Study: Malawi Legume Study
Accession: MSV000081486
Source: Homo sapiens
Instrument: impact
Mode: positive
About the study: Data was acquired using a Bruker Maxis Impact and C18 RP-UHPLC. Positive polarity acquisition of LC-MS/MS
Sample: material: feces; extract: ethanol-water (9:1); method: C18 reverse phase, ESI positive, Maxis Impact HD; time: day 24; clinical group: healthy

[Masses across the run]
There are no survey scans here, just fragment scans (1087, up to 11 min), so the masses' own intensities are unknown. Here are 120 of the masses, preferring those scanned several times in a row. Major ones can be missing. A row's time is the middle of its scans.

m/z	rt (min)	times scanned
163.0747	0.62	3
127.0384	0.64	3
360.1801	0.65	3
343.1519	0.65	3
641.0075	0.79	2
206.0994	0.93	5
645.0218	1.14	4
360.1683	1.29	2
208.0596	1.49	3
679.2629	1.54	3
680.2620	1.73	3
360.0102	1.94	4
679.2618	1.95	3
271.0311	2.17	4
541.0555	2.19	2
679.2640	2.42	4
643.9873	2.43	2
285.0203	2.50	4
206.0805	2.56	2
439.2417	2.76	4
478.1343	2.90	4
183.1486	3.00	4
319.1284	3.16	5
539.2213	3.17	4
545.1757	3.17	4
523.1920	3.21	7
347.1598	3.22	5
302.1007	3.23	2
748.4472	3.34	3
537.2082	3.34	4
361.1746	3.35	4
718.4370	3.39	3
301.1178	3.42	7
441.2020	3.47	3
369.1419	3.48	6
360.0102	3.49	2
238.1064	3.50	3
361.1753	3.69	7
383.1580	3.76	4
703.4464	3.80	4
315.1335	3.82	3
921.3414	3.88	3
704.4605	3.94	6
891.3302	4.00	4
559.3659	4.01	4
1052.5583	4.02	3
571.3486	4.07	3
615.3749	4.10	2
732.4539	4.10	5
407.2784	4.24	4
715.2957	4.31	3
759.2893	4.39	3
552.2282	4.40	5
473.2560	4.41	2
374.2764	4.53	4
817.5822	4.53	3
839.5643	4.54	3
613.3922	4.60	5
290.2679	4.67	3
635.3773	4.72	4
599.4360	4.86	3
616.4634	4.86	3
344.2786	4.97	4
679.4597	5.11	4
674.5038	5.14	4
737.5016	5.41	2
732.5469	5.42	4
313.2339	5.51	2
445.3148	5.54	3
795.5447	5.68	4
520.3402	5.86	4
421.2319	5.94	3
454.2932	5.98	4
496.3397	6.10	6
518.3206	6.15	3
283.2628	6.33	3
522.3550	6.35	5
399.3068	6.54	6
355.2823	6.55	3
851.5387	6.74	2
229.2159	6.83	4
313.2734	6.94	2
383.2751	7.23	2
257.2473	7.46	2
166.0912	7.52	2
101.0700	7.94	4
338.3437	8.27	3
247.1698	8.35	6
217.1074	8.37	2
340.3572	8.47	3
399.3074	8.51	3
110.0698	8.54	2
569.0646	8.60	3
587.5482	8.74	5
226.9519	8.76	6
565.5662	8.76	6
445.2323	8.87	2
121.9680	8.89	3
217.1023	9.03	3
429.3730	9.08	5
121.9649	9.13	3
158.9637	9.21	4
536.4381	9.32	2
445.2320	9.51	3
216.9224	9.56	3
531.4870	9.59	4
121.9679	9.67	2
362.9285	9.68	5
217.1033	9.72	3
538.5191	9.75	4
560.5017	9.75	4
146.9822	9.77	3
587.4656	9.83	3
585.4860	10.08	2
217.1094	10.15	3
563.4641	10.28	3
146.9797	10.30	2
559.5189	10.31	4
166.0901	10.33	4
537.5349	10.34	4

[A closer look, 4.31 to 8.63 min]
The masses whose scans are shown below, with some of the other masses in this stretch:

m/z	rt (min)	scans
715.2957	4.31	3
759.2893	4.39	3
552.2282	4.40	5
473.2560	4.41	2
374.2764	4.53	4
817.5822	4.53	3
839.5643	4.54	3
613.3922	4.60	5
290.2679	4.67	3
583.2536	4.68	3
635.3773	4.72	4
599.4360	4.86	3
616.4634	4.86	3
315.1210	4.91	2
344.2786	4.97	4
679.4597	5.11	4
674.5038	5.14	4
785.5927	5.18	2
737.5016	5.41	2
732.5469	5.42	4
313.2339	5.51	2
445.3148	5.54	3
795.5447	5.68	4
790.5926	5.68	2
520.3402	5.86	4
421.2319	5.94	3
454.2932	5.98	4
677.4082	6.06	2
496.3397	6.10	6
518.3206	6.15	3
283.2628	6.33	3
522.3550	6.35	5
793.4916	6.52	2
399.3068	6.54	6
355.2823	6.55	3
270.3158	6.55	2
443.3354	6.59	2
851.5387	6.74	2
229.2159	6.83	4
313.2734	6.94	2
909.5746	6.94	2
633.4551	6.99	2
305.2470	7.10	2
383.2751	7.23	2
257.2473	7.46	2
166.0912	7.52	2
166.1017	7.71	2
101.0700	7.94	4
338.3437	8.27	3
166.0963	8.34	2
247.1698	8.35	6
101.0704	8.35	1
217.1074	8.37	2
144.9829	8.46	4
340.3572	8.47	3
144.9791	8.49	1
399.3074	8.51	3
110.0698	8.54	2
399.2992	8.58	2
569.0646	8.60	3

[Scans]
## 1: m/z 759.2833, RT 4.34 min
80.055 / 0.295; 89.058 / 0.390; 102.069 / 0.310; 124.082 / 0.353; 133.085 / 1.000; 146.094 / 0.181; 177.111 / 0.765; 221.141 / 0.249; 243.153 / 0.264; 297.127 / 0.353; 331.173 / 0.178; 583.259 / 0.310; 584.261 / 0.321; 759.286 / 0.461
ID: Ion formula probably C36H48NaO16+.

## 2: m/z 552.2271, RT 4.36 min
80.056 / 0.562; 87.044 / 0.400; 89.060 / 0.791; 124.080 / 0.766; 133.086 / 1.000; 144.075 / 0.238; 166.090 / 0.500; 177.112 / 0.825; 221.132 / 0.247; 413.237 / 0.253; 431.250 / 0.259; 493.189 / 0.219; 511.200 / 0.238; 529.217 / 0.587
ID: Low-mass fragments fit 89.060 C4H9O2+, 87.044 C4H7O2+. Formula: undetermined. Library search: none.

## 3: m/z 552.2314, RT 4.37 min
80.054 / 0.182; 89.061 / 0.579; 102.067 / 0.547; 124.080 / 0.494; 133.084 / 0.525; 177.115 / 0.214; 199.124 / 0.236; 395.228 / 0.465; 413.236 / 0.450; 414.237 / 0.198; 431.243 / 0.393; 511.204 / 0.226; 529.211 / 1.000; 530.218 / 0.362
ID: Low-mass fragments fit 89.061 C4H9O2+. Formula: undetermined. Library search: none.

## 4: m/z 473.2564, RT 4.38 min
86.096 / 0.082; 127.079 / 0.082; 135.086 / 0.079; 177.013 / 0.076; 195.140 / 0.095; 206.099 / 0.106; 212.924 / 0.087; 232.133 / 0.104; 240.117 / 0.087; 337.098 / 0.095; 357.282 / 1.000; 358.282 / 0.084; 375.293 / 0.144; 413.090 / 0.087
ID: [M+H]+ of C24H40O7S; a weak lead is CC(CCC(=O)O)C1CCC2C3CCC4CC(OS(=O)(=O)O)CCC4(C)C3CC(O)C12C or something close to it. Likely class: Steroids and steroid derivatives.
Peak formulas, by exact mass: 357.282: C21H41O2S+; 195.140: C12H19O2+

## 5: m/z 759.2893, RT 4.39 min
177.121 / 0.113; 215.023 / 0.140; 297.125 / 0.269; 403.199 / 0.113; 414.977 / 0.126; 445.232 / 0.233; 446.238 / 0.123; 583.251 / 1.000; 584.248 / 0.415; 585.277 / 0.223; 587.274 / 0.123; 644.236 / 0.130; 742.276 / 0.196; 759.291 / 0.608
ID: Ion formula probably C39H43N4O12+. This scan alone may not settle the call.

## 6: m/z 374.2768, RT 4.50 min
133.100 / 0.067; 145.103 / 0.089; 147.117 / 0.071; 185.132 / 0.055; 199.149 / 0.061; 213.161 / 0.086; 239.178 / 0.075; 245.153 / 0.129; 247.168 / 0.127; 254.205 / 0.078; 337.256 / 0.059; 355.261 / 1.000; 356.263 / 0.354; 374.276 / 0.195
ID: Low-mass fragments fit 147.117 C11H15+, 145.103 C11H13+. Formula: undetermined. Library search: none.

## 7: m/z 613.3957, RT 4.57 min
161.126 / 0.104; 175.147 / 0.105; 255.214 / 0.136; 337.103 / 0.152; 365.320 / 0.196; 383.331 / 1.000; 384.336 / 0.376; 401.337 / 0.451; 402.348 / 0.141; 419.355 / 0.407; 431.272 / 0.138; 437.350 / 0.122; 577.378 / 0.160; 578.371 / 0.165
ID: Likely formula C33H56O10 ([M+H]+, ion C33H57O10+).
Peak formulas, by exact mass: 577.378: C33H53O8+; 437.350: C23H49O7+; 419.355: C27H47O3+; 383.331: C27H43O+; 175.147: C13H19+

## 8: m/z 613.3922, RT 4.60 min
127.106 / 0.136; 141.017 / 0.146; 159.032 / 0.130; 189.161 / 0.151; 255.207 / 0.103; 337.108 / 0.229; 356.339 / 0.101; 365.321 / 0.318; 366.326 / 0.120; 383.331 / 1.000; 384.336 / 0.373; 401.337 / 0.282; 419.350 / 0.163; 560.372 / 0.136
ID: Likely formula C33H56O10 ([M+H]+, ion C33H57O10+).

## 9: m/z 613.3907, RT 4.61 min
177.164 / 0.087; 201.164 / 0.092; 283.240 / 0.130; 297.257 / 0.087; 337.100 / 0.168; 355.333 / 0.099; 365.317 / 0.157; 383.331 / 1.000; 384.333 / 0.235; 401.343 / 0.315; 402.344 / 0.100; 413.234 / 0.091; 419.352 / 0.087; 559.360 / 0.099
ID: Likely formula C33H56O10 ([M+H]+, ion C33H57O10+). Likely class: Steroids and steroid derivatives.
Ranked candidates for C33H56O10 [M+H]+: cholestane-3,7,12,25-tetrol-3-glucuronide, CC(CCCC(C)(C)O)C1CCC2C3C(O)CC4CC(OC5OC(C(=O)O)C(O)C(O)C5O)CCC4(C)C3CC(O)C12C 19%; not listed 81%
Peak formulas, by exact mass: 559.360: C33H51O7+; 419.352: C27H47O3+; 401.343: C27H45O2+; 383.331: C27H43O+; 297.257: C22H33+; 201.164: C15H21+; 177.164: C13H21+

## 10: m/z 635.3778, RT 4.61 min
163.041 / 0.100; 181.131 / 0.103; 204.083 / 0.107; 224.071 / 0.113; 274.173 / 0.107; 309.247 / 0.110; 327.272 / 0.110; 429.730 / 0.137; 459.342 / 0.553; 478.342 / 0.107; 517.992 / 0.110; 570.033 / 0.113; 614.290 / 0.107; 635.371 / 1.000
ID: Ion formula probably C33H56NaO10+. This scan alone may not settle the call.

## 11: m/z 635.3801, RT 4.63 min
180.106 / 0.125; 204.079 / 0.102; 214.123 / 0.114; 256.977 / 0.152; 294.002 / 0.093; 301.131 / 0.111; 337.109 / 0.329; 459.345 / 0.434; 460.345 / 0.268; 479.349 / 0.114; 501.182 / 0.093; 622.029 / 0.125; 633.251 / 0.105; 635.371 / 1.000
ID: Ion formula probably C33H56NaO10+. This scan alone may not settle the call.

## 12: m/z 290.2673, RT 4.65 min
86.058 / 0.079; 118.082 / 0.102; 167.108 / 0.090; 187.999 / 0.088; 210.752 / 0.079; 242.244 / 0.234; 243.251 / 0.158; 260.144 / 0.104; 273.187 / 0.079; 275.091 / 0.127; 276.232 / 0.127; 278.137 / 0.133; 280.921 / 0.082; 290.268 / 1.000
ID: Ion formula probably C16H36NO3+. This scan alone may not settle the call.

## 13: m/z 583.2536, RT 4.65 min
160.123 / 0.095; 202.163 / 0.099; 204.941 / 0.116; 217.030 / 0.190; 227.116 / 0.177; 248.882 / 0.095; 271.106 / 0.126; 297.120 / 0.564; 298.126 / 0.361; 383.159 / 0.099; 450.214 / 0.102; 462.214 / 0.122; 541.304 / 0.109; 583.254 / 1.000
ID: Likely formula C33H34N4O6 ([M+H]+, ion C33H35N4O6+). This scan alone may not settle the call.
Peak formulas, by exact mass: 583.254: precursor; 383.159: C21H23N2O5+; 297.120: C12H17N4O5+; 271.106: C15H15N2O3+; 227.116: C14H15N2O+

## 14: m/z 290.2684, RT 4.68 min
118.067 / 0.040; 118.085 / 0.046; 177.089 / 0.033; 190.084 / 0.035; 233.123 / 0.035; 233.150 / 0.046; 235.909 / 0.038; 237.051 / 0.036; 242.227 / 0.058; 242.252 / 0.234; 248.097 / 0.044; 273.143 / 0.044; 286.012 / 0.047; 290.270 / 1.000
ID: Ion formula probably C16H36NO3+. This scan alone may not settle the call.

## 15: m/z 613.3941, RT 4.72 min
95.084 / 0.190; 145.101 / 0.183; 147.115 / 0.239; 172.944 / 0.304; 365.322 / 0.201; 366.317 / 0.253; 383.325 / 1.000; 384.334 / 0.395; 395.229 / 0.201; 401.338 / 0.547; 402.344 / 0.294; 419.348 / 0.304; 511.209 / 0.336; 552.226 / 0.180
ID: Ion formula C33H57O10+; adduct and structure open.

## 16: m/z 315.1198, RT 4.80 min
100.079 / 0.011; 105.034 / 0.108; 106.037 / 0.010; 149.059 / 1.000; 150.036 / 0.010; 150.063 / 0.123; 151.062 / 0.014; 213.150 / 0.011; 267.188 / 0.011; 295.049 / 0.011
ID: Tentative formulas, best first: C13H19N2O7+ 0.19. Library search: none.

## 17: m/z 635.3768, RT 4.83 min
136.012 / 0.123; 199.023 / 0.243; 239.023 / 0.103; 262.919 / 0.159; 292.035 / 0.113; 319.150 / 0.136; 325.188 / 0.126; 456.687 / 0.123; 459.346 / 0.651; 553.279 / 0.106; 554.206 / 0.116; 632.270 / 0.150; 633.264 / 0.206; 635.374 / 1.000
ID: Ion formula probably C33H56NaO10+. This scan alone may not settle the call.

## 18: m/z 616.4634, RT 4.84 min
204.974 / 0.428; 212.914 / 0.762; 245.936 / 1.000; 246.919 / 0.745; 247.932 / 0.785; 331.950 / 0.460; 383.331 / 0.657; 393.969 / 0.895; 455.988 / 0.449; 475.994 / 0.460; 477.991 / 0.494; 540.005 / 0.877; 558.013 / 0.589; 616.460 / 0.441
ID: Ion formula C30H66NO11+; adduct and structure open. This scan alone may not settle the call. Much of the strong signal is not assigned to this ion.

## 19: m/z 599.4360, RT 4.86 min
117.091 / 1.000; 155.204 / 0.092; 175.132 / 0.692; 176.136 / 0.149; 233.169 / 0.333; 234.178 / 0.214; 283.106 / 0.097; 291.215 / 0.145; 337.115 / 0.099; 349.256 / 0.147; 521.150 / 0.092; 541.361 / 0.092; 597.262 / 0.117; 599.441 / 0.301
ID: [M+H]+ of C30H62O11; best candidate, uncertain: PPG (10), CC(O)COC(C)COC(C)COC(C)COC(C)COC(C)COC(C)COC(C)COC(C)COC(C)CO. Likely class: Organooxygen compounds.
Ranked candidates for C30H62O11 [M+H]+: PPG (10), CC(O)COC(C)COC(C)COC(C)COC(C)COC(C)COC(C)COC(C)COC(C)COC(C)CO 52%; CC(O)COC(C)COC(C)COC(C)COC(C)COCC(C)OCC(C)OCC(C)OCC(C)OCC(C)O 18%; not listed 30%
Peak formulas, by exact mass: 599.441: precursor; 541.361: C26H53O11+; 349.256: C18H37O6+; 291.215: C15H31O5+; 175.132: C9H19O3+; 117.091: C6H13O2+

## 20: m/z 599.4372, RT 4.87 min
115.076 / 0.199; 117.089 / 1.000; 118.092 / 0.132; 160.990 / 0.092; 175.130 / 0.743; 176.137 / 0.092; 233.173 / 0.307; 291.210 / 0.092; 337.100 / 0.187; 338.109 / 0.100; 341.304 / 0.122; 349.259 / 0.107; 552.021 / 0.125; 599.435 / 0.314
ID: Ion formula C30H63O11+; adduct and structure open. Much of the strong signal is not assigned to this ion.

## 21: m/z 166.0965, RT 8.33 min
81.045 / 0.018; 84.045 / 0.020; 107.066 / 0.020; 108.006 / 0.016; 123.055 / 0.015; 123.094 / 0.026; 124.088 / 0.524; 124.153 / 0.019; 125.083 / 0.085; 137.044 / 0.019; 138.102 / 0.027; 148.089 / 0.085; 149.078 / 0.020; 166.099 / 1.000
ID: Likely formula C8H11N3O ([M+H]+, ion C8H12N3O+).

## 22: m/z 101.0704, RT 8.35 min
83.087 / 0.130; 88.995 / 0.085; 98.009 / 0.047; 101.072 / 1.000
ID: Likely formula C4H8N2O ([M+H]+, ion C4H9N2O+).

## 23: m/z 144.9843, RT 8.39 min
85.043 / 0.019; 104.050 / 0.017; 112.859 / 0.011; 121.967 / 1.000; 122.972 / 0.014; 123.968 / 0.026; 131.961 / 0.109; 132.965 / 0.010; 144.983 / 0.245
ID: Ion formula probably C5H2N2NaS+. This scan alone may not settle the call. Much of the strong signal is not assigned to this ion.

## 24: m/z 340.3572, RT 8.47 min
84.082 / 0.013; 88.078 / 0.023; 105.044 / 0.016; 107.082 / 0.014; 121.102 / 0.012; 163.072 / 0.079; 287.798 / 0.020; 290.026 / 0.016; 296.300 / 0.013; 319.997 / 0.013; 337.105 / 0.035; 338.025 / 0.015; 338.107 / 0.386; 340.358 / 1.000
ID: Ion formula probably C22H46NO+. This scan alone may not settle the call.

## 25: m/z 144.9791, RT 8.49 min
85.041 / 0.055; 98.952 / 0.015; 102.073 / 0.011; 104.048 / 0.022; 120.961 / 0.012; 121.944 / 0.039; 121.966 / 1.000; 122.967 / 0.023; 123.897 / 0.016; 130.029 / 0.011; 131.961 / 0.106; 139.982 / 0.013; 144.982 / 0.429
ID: Reads as inorganic or metal-containing ion.

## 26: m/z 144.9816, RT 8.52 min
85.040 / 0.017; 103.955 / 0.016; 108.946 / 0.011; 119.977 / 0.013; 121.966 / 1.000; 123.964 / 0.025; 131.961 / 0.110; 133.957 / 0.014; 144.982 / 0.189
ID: Reads as inorganic or metal-containing ion.

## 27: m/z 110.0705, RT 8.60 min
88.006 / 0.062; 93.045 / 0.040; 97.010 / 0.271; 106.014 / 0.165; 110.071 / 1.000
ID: Likely formula C5H7N3 ([M+H]+, ion C5H8N3+).

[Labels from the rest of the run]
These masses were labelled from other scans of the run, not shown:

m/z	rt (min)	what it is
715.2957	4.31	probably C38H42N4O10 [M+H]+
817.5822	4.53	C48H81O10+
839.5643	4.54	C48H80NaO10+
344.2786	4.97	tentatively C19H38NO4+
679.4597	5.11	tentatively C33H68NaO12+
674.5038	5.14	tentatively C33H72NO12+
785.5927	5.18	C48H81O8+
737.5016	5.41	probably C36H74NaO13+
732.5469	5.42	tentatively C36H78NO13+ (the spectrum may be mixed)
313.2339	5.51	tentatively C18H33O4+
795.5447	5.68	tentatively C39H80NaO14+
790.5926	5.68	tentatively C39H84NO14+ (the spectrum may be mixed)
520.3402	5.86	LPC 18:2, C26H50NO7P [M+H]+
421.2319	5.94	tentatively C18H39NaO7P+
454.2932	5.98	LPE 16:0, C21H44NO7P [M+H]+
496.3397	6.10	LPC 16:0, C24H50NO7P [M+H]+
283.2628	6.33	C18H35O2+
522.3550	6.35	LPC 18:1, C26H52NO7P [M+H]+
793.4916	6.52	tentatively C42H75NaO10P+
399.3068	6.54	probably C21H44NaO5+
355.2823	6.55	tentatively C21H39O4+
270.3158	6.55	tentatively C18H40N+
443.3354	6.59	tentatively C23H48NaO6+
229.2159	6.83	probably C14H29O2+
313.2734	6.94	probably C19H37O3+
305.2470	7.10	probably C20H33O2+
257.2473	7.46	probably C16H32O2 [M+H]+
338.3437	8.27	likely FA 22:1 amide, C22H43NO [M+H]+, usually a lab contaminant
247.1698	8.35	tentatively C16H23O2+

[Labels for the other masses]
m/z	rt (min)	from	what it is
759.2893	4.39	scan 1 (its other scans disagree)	tentatively C36H48NaO16+
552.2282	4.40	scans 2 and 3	no label
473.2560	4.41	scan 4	tentatively CC(CCC(=O)O)C1CCC2C3CCC4CC(OS(=O)(=O)O)CCC4(C)C3CC(O)C12C or an isomer, C24H40O7S [M+H]+
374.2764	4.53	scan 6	no label
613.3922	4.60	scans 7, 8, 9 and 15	probably C33H56O10 [M+H]+
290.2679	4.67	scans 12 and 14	tentatively C16H36NO3+
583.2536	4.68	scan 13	probably C33H34N4O6 [M+H]+
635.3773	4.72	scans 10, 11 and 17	tentatively C33H56NaO10+
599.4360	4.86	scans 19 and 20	tentatively PPG (10), C30H62O11 [M+H]+, usually a lab contaminant
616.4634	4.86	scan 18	probably C30H66NO11+ (the spectrum may be mixed)
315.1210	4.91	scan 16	no label
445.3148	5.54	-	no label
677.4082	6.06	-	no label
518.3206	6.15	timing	probably [M+Na]+ of the molecule that gives 496.3397 (LPC 16:0)
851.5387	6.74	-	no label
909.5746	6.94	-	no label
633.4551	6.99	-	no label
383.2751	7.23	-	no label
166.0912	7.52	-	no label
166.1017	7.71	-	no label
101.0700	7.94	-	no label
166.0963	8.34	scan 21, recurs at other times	probably C8H11N3O [M+H]+ (perhaps background, or a peak's tail)
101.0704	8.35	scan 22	probably C4H8N2O [M+H]+
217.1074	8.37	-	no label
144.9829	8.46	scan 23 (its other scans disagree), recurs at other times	tentatively C5H2N2NaS+ (the spectrum may be mixed) (perhaps background, or a peak's tail)
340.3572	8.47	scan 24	tentatively C22H46NO+
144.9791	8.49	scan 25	probably an inorganic or metal-containing ion
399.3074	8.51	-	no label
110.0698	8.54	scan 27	probably C5H7N3 [M+H]+
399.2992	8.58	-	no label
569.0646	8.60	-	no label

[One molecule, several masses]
- At 6.10 min, 2 masses probably come from one molecule, LPC 16:0 (C24H50NO7P): 496.3397 [M+H]+ and 518.3206 [M+Na]+.